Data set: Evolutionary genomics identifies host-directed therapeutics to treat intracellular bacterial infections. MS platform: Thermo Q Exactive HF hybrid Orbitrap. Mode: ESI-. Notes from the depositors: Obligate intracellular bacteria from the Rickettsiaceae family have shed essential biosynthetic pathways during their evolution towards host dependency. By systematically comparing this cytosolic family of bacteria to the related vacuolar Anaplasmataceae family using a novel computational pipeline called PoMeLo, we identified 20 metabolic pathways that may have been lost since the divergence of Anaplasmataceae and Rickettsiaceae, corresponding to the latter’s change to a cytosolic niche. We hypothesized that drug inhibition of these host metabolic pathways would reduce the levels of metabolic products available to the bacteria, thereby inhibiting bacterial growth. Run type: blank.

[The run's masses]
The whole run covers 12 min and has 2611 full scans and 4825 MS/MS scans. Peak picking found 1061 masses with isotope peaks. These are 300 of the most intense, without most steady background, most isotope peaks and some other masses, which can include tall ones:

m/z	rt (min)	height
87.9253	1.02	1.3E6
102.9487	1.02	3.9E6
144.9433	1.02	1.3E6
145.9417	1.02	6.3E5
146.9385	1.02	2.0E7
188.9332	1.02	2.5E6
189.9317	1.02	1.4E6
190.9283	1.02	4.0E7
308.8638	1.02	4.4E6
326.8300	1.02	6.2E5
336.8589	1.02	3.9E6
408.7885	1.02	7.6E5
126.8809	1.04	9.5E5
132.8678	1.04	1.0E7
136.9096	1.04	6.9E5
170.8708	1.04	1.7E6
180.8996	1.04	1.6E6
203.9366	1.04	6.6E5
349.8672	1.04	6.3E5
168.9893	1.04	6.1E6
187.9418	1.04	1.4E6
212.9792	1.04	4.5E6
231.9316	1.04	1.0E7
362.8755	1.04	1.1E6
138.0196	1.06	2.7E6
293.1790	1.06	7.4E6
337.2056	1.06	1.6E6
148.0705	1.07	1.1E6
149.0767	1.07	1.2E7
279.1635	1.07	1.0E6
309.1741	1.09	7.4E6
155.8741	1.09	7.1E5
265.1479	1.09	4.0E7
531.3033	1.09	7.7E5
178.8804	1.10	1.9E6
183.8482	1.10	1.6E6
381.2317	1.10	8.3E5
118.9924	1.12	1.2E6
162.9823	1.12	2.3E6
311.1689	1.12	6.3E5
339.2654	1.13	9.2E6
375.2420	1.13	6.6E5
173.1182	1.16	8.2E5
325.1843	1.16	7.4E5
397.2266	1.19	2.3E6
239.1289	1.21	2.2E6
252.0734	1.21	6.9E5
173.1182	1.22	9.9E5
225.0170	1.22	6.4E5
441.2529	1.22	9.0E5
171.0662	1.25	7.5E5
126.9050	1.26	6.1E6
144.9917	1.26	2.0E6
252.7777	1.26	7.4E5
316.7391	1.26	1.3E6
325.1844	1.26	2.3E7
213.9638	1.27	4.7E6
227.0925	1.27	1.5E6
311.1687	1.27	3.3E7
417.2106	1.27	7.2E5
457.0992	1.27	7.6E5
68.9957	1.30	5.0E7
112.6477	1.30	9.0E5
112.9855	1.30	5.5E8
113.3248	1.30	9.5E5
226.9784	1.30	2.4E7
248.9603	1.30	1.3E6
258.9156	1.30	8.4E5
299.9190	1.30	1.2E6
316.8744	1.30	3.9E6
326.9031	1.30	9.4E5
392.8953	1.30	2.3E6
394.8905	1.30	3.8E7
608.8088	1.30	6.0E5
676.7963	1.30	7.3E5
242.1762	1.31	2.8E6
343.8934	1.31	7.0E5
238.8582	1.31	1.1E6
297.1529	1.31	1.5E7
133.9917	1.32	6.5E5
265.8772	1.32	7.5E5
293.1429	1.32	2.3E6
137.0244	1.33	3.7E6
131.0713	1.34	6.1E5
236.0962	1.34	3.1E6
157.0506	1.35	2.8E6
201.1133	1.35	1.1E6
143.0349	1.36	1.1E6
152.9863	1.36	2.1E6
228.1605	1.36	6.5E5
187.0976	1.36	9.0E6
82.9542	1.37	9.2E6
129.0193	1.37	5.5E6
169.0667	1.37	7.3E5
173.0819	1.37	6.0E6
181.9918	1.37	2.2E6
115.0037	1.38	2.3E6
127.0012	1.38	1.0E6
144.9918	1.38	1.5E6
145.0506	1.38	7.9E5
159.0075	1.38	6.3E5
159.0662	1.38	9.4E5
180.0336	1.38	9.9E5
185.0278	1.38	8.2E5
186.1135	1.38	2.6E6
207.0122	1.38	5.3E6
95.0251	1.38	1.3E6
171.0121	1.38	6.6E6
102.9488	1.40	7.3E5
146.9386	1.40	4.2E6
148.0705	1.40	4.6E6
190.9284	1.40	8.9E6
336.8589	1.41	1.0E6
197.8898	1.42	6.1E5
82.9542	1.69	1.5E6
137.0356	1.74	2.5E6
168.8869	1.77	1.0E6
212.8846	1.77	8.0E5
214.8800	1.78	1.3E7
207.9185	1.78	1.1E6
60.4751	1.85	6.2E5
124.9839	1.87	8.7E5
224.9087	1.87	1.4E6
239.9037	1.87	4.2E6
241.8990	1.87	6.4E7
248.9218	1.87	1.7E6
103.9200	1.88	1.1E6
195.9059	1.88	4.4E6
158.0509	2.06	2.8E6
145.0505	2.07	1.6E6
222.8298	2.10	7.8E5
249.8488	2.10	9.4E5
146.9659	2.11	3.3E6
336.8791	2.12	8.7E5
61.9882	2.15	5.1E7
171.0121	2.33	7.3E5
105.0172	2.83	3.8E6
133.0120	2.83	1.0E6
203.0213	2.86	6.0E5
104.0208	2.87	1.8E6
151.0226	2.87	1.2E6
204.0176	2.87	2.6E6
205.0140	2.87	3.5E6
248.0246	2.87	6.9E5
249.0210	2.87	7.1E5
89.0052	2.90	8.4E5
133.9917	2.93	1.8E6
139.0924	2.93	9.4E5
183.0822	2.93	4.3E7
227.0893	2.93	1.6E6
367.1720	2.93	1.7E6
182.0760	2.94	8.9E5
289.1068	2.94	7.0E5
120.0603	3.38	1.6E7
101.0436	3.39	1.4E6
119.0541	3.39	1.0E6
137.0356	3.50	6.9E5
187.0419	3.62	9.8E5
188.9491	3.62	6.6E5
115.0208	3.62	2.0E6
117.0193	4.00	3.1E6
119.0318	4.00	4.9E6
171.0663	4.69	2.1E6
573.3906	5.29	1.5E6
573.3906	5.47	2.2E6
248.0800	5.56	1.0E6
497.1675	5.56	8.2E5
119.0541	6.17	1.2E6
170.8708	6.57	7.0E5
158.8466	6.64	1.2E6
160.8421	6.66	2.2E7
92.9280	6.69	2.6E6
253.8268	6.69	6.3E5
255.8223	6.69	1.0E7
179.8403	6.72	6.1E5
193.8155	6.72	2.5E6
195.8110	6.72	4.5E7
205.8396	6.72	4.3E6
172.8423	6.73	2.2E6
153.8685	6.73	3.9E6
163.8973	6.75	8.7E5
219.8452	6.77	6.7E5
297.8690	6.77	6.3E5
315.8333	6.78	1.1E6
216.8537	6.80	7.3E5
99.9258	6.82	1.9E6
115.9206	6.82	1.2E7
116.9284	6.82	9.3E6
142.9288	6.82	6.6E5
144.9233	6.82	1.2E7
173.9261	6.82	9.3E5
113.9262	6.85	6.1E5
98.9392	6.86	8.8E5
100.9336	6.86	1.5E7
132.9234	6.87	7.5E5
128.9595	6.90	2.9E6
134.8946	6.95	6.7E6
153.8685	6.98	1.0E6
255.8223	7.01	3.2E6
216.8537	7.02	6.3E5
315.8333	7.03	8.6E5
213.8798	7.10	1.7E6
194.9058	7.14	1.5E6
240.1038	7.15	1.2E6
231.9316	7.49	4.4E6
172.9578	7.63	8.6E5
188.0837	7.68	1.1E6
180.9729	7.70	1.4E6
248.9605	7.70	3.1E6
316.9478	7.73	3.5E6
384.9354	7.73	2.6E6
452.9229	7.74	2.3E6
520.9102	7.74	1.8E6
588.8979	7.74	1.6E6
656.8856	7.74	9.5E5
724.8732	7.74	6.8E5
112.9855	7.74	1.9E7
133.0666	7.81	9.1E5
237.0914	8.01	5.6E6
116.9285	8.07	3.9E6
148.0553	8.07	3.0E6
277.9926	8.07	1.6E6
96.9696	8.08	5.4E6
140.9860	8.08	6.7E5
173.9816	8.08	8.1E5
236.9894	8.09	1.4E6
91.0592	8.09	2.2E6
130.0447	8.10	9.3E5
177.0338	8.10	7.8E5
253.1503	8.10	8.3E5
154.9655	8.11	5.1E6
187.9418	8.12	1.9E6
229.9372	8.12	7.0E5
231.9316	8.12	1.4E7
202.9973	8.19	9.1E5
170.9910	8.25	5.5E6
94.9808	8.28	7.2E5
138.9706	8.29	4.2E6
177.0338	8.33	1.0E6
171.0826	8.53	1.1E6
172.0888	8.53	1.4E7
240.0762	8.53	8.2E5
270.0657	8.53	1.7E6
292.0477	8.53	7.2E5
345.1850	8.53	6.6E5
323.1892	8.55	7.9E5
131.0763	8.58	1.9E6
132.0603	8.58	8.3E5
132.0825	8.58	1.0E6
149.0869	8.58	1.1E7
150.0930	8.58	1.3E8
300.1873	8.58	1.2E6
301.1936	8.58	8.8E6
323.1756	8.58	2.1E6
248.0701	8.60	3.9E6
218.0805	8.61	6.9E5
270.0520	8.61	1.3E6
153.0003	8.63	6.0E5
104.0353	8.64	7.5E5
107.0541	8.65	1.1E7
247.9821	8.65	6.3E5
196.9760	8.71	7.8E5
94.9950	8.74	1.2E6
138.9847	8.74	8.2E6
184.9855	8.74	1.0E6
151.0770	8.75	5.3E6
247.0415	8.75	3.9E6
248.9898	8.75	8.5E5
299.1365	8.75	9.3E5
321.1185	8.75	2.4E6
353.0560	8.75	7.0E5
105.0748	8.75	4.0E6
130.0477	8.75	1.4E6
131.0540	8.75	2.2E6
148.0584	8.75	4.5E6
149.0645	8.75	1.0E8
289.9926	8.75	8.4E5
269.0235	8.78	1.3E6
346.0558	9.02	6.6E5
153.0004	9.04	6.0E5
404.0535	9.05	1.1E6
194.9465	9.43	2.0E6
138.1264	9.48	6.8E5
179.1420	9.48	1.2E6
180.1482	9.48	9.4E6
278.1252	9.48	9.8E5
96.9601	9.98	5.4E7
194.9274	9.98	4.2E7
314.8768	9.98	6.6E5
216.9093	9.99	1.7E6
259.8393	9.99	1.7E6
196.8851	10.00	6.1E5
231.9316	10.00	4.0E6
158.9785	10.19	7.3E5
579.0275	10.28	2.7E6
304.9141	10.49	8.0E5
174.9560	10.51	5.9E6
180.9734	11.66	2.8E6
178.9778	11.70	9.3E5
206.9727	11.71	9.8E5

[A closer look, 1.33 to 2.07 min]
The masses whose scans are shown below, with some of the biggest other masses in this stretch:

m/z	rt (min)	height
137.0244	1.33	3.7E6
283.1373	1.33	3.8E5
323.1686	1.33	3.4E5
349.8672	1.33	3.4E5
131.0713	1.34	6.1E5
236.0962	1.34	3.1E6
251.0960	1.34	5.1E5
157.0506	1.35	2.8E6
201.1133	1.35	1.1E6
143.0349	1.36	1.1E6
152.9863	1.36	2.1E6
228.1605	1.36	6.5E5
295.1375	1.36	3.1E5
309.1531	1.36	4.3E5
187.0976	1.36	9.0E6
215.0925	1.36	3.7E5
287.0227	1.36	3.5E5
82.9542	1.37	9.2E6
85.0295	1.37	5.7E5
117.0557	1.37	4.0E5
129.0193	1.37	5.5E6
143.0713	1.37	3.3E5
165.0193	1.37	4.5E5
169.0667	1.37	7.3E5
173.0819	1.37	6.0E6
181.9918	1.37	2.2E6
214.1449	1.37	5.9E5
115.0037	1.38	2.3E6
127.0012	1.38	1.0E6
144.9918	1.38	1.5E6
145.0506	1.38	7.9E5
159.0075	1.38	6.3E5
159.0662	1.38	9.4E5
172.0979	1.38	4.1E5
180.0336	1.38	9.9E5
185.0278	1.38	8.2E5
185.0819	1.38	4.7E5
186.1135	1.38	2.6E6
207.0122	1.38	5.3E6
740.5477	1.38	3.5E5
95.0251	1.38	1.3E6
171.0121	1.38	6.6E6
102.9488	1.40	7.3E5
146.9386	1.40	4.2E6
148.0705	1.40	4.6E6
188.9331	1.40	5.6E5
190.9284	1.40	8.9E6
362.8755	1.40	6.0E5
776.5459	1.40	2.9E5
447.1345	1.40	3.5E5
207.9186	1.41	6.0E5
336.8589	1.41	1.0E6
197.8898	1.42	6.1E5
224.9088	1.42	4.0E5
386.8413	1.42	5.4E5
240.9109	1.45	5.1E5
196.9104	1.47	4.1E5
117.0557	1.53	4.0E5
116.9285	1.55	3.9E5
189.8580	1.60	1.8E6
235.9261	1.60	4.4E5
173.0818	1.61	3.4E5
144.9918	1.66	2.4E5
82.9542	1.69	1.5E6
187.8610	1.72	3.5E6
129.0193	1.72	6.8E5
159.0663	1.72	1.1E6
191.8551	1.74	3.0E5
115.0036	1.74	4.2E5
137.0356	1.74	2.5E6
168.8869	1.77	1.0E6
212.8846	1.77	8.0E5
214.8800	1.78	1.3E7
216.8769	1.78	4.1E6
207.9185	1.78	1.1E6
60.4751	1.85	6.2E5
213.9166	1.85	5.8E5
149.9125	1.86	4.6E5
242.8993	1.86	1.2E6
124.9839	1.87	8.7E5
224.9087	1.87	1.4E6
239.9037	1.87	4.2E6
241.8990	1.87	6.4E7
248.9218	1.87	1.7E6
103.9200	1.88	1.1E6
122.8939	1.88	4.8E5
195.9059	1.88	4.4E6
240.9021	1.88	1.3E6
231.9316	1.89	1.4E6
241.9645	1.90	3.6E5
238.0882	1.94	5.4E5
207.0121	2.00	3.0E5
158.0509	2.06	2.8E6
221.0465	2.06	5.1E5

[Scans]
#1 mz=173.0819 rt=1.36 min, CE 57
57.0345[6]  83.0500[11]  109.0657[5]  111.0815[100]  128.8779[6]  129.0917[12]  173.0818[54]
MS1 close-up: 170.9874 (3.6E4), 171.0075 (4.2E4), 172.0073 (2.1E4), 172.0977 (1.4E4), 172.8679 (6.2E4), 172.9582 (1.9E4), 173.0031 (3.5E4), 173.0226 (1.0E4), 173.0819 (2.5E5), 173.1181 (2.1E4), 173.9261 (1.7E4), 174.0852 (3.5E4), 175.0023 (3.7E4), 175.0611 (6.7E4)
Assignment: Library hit: Suberic acid; C8H14O4; [M-H]-; O=C(O)CCCCCCC(=O)O. Lipid shorthand: FA 8:1;O2. Belongs to Lipids and lipid-like molecules > Fatty Acyls.
Peak assignments:
- 57.0345 C3H5O-
- 83.0500 C5H7O- loss of C3H6O3
- 109.0657 C7H9O- loss of CH2O2 + H2O
- 111.0815 C7H11O- loss of CH2O3
- 129.0917 C7H13O2- loss of CO2
- 173.0818 C8H13O4- precursor

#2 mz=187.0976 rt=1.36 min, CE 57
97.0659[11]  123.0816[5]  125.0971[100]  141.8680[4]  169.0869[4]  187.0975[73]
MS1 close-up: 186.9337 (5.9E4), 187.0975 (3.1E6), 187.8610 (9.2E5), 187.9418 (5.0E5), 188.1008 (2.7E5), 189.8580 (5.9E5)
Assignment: Ion C9H15O4-, likely [M-H]- of C9H16O4; structure open.
Ranked candidates for C9H16O4 [M-H]-:
- 0.30 Azelaic acid, O=C(O)CCCCCCCC(=O)O
- 0.70 other
Peak assignments:
- 97.0659 C6H9O- loss of C3H6O3
- 123.0816 C8H11O- loss of CH2O2 + H2O
- 125.0971 C8H13O- loss of CH2O3
- 169.0869 C9H13O3- loss of H2O
- 187.0975 C9H15O4- precursor

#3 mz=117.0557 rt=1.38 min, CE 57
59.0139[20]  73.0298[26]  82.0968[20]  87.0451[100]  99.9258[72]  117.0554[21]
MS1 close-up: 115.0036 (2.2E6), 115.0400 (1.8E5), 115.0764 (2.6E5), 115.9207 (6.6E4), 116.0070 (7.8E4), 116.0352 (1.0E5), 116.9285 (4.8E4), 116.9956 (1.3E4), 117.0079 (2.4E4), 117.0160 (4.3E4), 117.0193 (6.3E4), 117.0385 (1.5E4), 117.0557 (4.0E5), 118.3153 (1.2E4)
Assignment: Ion C5H9O3-, likely [M-H]- of C5H10O3; structure open. Class: Organooxygen compounds.
Ranked candidates for C5H10O3 [M-H]-:
- 0.05 3-hydroxy-2,2-dimethylpropanoic acid, CC(C)(CO)C(=O)O
- 0.05 2-(hydroxymethyl)butanoic acid, CCC(CO)C(=O)O
- 0.03 3,4-dihydroxy-3-methylbutan-2-one, CC(=O)C(C)(O)CO (in silico)
- 0.87 other
Peak assignments:
- 59.0139 C2H3O2- loss of C3H6O
- 73.0298 C3H5O2- loss of C2H4O
- 87.0451 C4H7O2- loss of CH2O
- 117.0554 C5H9O3- precursor

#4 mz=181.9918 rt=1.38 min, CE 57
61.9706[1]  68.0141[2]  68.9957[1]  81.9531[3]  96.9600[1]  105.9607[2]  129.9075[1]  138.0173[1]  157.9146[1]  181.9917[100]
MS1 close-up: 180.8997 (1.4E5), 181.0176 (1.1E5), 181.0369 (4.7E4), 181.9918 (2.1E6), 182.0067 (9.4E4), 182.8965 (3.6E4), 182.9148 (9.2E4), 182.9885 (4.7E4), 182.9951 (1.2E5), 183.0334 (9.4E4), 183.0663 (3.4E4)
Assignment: Composition C7H4NO3S-; not identified further.

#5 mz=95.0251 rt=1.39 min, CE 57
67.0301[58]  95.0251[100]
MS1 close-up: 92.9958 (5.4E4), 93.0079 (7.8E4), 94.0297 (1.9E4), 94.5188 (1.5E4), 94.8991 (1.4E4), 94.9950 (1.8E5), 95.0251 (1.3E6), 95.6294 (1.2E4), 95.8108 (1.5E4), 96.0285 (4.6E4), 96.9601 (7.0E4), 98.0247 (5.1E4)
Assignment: Ion C4H3N2O-, likely [M-H]- of C4H4N2O; structure open. A better scan would help confirm this.
Peak assignments:
- 67.0301 C3H3N2- loss of CO
- 95.0251 C4H3N2O- precursor

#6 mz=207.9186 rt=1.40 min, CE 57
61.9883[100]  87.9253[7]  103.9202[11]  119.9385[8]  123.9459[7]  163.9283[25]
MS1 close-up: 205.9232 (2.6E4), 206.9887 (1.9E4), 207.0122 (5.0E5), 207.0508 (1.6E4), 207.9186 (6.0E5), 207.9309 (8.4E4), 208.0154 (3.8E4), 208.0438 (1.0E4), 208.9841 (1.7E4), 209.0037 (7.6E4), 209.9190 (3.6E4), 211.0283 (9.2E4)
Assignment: Reads as inorganic or metal-containing ion.

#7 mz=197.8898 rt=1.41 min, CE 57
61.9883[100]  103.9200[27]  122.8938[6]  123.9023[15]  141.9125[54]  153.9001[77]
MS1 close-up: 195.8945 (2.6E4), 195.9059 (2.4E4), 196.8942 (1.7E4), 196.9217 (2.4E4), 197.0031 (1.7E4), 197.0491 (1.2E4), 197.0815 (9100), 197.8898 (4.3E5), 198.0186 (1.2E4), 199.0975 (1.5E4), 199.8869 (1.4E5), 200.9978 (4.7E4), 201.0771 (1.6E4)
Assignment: Reads as inorganic or metal-containing ion.

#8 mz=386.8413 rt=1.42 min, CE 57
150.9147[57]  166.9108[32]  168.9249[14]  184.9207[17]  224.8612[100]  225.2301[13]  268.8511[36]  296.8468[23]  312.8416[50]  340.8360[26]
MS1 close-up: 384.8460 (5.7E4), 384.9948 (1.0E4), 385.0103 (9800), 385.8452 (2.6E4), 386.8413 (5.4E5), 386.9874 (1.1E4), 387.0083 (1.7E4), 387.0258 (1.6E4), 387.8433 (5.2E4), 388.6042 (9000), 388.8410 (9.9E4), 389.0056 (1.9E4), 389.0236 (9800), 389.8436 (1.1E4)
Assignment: Reads as inorganic or metal-containing ion.

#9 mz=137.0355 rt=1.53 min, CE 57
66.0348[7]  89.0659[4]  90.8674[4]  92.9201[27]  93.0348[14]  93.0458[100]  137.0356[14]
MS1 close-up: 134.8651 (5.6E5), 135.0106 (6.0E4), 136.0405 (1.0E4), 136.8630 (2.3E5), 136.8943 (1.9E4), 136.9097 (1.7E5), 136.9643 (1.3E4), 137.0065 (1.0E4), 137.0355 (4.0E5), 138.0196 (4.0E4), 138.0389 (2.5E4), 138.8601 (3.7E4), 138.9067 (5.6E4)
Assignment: Ion C6H5N2O2-, likely [M-H]- of C6H6N2O2; structure open.
Ranked candidates for C6H6N2O2 [M-H]-:
- 0.17 Urocanic acid, O=C(O)C=Cc1cnc[nH]1
- 0.04 1H-1,3-diazepine-7-carboxylic acid, O=C(O)C1=CC=CN=CN1
- 0.03 2-aminonicotinic acid, Nc1ncccc1C(=O)O
- 0.76 other
Peak assignments:
- 66.0348 C4H4N- loss of C2HNO2
- 93.0458 C5H5N2- loss of CO2
- 137.0356 C6H5N2O2- precursor

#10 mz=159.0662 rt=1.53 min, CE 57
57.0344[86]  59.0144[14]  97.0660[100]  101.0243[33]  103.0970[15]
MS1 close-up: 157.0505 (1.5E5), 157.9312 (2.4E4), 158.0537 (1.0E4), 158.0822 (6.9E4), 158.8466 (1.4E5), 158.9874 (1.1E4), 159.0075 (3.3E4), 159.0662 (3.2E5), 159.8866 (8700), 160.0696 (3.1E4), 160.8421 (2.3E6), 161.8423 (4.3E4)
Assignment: Composition C7H11O4-; not identified further.
Peak assignments:
- 57.0344 C3H5O-
- 59.0144 C2H3O2-
- 97.0660 C6H9O- loss of CH2O3
- 101.0243 C4H5O3- loss of C3H6O

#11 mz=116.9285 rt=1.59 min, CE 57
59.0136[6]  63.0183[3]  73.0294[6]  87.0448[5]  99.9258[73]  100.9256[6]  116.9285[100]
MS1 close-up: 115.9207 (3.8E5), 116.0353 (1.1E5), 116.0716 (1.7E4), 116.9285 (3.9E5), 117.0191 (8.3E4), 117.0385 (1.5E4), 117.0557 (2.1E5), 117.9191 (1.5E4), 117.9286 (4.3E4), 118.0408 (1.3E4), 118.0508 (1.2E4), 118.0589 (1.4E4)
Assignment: Unknown.

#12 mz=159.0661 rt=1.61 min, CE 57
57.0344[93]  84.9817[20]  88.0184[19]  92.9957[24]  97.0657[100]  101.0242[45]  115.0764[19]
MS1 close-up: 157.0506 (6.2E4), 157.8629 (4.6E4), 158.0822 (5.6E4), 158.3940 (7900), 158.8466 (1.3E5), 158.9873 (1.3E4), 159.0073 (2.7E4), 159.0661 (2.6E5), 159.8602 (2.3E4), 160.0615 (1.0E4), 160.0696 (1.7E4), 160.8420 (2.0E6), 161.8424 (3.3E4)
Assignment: Composition C7H11O4-; not identified further.
Peak assignments:
- 57.0344 C3H5O-
- 97.0657 C6H9O- loss of CH2O3
- 101.0242 C4H5O3- loss of C3H6O
- 115.0764 C6H11O2- loss of CO2

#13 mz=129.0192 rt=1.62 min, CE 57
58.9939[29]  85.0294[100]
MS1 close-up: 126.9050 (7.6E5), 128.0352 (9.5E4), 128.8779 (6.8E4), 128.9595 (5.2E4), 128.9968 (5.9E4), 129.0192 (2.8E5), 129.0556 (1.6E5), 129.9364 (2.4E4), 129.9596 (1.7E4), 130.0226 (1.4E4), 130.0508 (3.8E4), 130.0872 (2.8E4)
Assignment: Ion C5H5O4-, likely [M-H]- of C5H6O4; structure open.
Ranked candidates for C5H6O4 [M-H]-:
- 0.12 Itaconic acid, C=C(CC(=O)O)C(=O)O
- 0.88 other
Peak assignments:
- 85.0294 C4H5O2- loss of CO2

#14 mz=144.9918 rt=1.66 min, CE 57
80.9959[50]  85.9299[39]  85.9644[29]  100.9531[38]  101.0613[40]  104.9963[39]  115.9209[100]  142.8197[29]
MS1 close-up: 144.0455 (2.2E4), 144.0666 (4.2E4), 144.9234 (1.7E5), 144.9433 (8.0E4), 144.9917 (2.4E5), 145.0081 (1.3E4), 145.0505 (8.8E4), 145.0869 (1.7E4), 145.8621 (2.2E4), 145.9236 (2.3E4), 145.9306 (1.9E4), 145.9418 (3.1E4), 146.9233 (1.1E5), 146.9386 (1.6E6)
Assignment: Tentative composition C3HF4O2-. A better scan would help confirm this. Some main peaks are unassigned, so the spectrum may be mixed. The spectrum may be mixed.

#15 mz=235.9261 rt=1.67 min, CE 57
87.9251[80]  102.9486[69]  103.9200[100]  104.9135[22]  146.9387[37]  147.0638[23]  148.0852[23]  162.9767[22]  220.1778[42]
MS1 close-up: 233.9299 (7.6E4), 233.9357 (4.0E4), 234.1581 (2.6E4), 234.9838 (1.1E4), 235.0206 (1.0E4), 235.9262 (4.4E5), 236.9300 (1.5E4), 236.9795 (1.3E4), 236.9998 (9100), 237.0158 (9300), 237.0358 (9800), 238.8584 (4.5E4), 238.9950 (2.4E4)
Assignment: Reads as inorganic or metal-containing ion.

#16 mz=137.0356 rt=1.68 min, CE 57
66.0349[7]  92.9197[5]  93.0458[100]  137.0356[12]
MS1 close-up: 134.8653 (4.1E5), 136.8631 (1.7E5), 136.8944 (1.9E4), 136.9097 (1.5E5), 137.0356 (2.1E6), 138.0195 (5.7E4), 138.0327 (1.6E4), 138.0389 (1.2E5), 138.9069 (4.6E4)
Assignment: Ion C6H5N2O2-, likely [M-H]- of C6H6N2O2; structure open.
Ranked candidates for C6H6N2O2 [M-H]-:
- 0.22 Urocanic acid, O=C(O)C=Cc1cnc[nH]1
- 0.06 2-aminonicotinic acid, Nc1ncccc1C(=O)O
- 0.05 2-(2H-pyrimidin-5-ylidene)acetic acid, O=C(O)C=C1C=NCN=C1
- 0.04 1H-1,4-diazepine-2-carboxylic acid, O=C(O)C1=CN=CC=CN1
- 0.63 other
Peak assignments:
- 66.0349 C4H4N- loss of C2HNO2
- 93.0458 C5H5N2- loss of CO2
- 137.0356 C6H5N2O2- precursor

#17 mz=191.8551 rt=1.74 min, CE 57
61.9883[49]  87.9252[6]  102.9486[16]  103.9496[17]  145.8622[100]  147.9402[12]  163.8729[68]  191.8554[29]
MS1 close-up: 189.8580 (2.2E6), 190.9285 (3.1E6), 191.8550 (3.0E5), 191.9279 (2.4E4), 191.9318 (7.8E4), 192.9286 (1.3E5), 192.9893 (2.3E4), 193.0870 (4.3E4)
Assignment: Reads as inorganic or metal-containing ion.

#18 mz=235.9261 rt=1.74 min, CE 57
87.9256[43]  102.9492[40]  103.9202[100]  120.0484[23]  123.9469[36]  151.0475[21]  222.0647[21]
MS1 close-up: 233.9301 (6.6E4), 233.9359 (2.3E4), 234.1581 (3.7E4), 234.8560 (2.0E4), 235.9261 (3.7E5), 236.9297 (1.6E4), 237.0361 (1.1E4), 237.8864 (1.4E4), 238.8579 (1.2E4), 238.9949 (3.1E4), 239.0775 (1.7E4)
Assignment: Reads as inorganic or metal-containing ion.

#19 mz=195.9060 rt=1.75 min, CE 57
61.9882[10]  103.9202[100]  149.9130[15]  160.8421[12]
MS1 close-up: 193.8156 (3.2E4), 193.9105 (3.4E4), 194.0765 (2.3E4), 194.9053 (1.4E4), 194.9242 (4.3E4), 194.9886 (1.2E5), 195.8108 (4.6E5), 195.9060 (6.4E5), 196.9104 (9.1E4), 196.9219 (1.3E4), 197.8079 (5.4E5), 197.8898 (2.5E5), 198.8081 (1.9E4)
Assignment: Reads as inorganic or metal-containing ion.

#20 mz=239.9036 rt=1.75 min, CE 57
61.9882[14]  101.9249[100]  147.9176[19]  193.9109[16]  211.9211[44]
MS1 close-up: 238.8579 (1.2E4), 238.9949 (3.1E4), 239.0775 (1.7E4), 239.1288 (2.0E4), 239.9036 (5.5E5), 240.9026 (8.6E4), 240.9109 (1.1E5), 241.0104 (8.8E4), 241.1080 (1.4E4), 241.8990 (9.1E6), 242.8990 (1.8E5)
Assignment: Reads as inorganic or metal-containing ion.

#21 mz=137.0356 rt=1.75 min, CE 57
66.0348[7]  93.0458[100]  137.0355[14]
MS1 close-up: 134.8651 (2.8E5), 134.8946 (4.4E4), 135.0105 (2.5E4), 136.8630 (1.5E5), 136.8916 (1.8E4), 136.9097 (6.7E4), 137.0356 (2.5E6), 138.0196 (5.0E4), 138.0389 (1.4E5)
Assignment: Ion C6H5N2O2-, likely [M-H]- of C6H6N2O2; structure open.
Ranked candidates for C6H6N2O2 [M-H]-:
- 0.22 Urocanic acid, O=C(O)C=Cc1cnc[nH]1
- 0.06 2-aminonicotinic acid, Nc1ncccc1C(=O)O
- 0.05 2-(2H-pyrimidin-5-ylidene)acetic acid, O=C(O)C=C1C=NCN=C1
- 0.04 1H-1,4-diazepine-2-carboxylic acid, O=C(O)C1=CN=CC=CN1
- 0.63 other
Peak assignments:
- 66.0348 C4H4N- loss of C2HNO2
- 93.0458 C5H5N2- loss of CO2
- 137.0355 C6H5N2O2- precursor

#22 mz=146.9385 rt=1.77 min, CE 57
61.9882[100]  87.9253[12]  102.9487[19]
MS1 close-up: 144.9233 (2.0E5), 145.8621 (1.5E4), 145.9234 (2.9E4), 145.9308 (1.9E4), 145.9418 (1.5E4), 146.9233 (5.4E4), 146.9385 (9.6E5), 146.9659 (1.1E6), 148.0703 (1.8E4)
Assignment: Reads as inorganic or metal-containing ion. A better scan would help confirm this. The spectrum may be mixed.

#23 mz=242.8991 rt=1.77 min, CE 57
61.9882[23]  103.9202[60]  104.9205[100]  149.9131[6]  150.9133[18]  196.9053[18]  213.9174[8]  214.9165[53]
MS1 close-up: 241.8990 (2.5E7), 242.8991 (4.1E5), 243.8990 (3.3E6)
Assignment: Reads as inorganic or metal-containing ion.

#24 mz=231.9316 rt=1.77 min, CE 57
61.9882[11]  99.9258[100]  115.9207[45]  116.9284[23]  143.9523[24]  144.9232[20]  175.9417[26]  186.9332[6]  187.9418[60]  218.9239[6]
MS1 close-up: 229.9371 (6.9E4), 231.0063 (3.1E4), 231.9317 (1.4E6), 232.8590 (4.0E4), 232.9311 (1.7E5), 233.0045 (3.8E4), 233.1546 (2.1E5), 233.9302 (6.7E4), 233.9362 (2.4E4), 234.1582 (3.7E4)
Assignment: Reads as inorganic or metal-containing ion.

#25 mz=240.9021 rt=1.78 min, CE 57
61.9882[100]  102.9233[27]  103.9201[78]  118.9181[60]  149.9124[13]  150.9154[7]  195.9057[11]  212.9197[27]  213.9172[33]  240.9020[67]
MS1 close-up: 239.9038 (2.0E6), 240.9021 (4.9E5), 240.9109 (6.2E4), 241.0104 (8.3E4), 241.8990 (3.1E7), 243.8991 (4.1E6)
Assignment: Reads as inorganic or metal-containing ion.

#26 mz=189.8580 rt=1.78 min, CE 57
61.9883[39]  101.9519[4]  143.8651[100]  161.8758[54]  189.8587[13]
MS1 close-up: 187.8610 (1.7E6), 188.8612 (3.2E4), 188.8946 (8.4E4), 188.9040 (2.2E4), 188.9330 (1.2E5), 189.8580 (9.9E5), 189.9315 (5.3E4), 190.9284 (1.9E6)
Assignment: Reads as inorganic or metal-containing ion. A better scan would help confirm this.

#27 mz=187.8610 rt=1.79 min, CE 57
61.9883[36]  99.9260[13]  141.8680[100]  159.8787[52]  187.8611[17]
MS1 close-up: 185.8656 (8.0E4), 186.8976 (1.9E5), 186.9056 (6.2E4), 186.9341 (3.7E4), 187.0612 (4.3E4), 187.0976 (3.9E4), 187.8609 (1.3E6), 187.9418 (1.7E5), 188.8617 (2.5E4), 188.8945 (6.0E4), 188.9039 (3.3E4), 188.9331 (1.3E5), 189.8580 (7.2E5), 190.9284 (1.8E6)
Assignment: Reads as inorganic or metal-containing ion.

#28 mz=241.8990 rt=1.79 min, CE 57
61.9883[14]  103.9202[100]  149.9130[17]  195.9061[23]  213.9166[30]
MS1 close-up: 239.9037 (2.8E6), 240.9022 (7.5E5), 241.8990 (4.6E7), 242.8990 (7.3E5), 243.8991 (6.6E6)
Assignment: Reads as inorganic or metal-containing ion.

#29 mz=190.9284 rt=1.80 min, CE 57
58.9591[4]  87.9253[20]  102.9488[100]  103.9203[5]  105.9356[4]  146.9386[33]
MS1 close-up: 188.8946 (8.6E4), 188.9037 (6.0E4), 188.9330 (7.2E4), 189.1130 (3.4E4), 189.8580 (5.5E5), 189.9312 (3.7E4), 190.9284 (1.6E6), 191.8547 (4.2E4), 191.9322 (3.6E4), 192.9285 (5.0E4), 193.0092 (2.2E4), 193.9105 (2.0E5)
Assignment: Reads as inorganic or metal-containing ion.

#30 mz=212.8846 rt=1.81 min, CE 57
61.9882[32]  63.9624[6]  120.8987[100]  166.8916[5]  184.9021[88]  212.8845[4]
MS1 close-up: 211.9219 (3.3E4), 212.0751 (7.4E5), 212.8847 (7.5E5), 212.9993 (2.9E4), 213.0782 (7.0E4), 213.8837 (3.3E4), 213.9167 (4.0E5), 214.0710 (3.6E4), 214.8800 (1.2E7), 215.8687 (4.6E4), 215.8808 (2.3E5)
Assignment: Reads as inorganic or metal-containing ion.

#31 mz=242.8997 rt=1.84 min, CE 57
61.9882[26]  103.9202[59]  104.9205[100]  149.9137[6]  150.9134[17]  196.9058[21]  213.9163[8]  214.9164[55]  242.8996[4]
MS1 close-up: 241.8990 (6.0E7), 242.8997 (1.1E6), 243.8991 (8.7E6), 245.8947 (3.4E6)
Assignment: Reads as inorganic or metal-containing ion.

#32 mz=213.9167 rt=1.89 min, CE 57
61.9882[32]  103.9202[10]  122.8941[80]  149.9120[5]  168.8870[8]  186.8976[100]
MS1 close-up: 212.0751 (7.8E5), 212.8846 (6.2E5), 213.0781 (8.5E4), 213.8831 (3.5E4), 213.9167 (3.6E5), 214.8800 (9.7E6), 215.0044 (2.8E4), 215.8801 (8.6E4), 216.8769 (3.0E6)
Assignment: Reads as inorganic or metal-containing ion.

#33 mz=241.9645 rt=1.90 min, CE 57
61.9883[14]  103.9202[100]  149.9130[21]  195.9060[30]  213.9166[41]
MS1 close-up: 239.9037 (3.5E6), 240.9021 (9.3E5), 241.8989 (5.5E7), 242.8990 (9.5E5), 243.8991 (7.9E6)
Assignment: Reads as inorganic or metal-containing ion. The spectrum may be mixed.

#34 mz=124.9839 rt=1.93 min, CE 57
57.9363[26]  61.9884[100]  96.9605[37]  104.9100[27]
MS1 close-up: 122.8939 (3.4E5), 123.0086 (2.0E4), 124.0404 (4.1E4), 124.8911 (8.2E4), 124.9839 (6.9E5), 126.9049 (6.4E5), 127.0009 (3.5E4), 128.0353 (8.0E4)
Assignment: Reads as inorganic or metal-containing ion.

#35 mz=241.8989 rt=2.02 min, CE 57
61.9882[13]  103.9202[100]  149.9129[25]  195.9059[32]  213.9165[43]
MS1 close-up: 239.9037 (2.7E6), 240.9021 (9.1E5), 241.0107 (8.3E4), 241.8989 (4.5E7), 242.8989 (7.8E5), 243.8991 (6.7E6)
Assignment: Reads as inorganic or metal-containing ion.

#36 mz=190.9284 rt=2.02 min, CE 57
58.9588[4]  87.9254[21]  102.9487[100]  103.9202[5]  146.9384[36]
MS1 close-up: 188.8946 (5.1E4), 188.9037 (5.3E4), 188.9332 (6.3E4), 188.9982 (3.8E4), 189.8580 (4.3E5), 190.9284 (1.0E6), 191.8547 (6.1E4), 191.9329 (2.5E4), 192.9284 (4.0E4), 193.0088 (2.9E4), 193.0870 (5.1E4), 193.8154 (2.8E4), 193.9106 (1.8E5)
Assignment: Reads as inorganic or metal-containing ion.

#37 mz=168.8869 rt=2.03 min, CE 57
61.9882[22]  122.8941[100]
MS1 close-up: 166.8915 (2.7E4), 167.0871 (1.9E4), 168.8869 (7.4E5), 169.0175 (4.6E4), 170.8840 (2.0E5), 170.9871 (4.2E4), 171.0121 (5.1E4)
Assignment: Reads as inorganic or metal-containing ion. A better scan would help confirm this.

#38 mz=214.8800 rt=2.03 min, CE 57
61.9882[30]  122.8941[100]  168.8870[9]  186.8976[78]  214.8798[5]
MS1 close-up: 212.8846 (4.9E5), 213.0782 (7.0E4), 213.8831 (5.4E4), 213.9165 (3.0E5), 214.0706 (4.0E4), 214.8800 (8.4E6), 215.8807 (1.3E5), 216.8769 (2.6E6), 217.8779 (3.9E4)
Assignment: Reads as inorganic or metal-containing ion.

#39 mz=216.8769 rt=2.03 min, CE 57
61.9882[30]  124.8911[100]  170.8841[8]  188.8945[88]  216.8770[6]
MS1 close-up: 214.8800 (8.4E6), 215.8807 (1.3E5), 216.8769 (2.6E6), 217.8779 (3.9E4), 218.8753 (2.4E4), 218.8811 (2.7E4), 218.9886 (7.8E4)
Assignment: Reads as inorganic or metal-containing ion.

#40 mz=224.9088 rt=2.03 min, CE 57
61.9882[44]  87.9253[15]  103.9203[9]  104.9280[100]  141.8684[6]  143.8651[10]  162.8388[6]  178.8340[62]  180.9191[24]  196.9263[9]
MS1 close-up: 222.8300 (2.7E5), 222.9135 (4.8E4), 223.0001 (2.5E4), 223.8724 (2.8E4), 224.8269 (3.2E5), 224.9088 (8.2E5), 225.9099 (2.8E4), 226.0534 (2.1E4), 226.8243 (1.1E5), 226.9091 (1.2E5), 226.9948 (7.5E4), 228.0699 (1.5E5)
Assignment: Reads as inorganic or metal-containing ion.

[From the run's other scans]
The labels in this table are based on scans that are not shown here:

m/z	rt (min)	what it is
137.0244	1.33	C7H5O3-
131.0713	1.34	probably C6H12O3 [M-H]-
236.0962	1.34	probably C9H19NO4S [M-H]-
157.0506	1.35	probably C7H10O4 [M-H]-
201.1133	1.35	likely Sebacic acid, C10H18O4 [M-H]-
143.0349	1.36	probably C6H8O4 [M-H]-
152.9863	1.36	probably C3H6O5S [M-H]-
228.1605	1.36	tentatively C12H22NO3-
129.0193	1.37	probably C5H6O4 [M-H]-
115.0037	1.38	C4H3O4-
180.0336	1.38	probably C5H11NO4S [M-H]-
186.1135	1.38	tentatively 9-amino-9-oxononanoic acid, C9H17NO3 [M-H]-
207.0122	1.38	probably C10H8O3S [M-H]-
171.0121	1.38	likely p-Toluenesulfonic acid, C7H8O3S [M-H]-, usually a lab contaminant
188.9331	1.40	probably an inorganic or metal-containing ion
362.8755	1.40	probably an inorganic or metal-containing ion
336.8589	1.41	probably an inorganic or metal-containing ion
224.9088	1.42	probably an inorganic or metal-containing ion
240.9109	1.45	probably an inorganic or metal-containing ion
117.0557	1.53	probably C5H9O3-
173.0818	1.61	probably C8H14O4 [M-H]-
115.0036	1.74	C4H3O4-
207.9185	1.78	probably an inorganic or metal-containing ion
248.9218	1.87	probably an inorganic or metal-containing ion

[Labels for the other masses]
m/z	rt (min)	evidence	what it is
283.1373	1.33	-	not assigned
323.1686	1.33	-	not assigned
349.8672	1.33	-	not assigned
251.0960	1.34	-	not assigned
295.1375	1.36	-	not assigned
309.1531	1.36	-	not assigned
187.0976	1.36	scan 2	probably C9H16O4 [M-H]-
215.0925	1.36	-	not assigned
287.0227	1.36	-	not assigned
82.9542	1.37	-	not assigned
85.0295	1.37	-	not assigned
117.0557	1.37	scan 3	probably C5H10O3 [M-H]-
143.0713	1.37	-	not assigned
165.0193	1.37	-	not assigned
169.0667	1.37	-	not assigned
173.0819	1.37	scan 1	putatively Suberic acid, C8H14O4 [M-H]-
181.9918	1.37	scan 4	probably C7H4NO3S-
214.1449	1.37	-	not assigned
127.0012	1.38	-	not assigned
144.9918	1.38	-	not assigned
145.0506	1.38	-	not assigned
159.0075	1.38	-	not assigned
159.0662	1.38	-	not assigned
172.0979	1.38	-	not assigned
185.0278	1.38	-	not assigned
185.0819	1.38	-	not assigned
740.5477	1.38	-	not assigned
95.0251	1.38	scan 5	probably C4H4N2O [M-H]-
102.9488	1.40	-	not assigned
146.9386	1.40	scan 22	probably an inorganic or metal-containing ion
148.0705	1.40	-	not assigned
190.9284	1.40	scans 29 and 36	probably an inorganic or metal-containing ion
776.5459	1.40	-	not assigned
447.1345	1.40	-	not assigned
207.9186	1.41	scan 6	probably an inorganic or metal-containing ion
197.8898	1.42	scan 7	probably an inorganic or metal-containing ion
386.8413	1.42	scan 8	probably an inorganic or metal-containing ion
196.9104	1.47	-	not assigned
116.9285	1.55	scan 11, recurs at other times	not assigned (perhaps background, or a peak's tail)
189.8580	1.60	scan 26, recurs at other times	probably an inorganic or metal-containing ion (perhaps background, or a peak's tail)
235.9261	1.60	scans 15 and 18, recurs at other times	probably an inorganic or metal-containing ion (perhaps background, or a peak's tail)
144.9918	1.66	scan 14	tentatively C3HF4O2- (the spectrum may be mixed)
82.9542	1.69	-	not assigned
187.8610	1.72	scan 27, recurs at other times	probably an inorganic or metal-containing ion (perhaps background, or a peak's tail)
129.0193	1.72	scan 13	probably C5H6O4 [M-H]-
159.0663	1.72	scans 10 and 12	C7H11O4-
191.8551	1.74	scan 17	probably an inorganic or metal-containing ion
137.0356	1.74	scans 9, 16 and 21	probably C6H6N2O2 [M-H]-
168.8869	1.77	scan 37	probably an inorganic or metal-containing ion
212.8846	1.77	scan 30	probably an inorganic or metal-containing ion
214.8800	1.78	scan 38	probably an inorganic or metal-containing ion
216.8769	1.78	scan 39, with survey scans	probably an isotope peak of 214.8800
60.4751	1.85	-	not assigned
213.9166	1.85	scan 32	probably an inorganic or metal-containing ion
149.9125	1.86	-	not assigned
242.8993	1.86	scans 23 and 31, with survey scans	probably an isotope peak of 239.9037
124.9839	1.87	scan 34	probably an inorganic or metal-containing ion
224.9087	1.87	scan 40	probably an inorganic or metal-containing ion
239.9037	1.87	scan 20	probably an inorganic or metal-containing ion
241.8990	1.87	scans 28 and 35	probably an inorganic or metal-containing ion
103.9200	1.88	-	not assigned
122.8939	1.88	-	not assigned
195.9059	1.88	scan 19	probably an inorganic or metal-containing ion
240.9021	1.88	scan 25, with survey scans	probably an isotope peak of 239.9037
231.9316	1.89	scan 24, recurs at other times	probably an inorganic or metal-containing ion (perhaps background, or a peak's tail)
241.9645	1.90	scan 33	probably an inorganic or metal-containing ion
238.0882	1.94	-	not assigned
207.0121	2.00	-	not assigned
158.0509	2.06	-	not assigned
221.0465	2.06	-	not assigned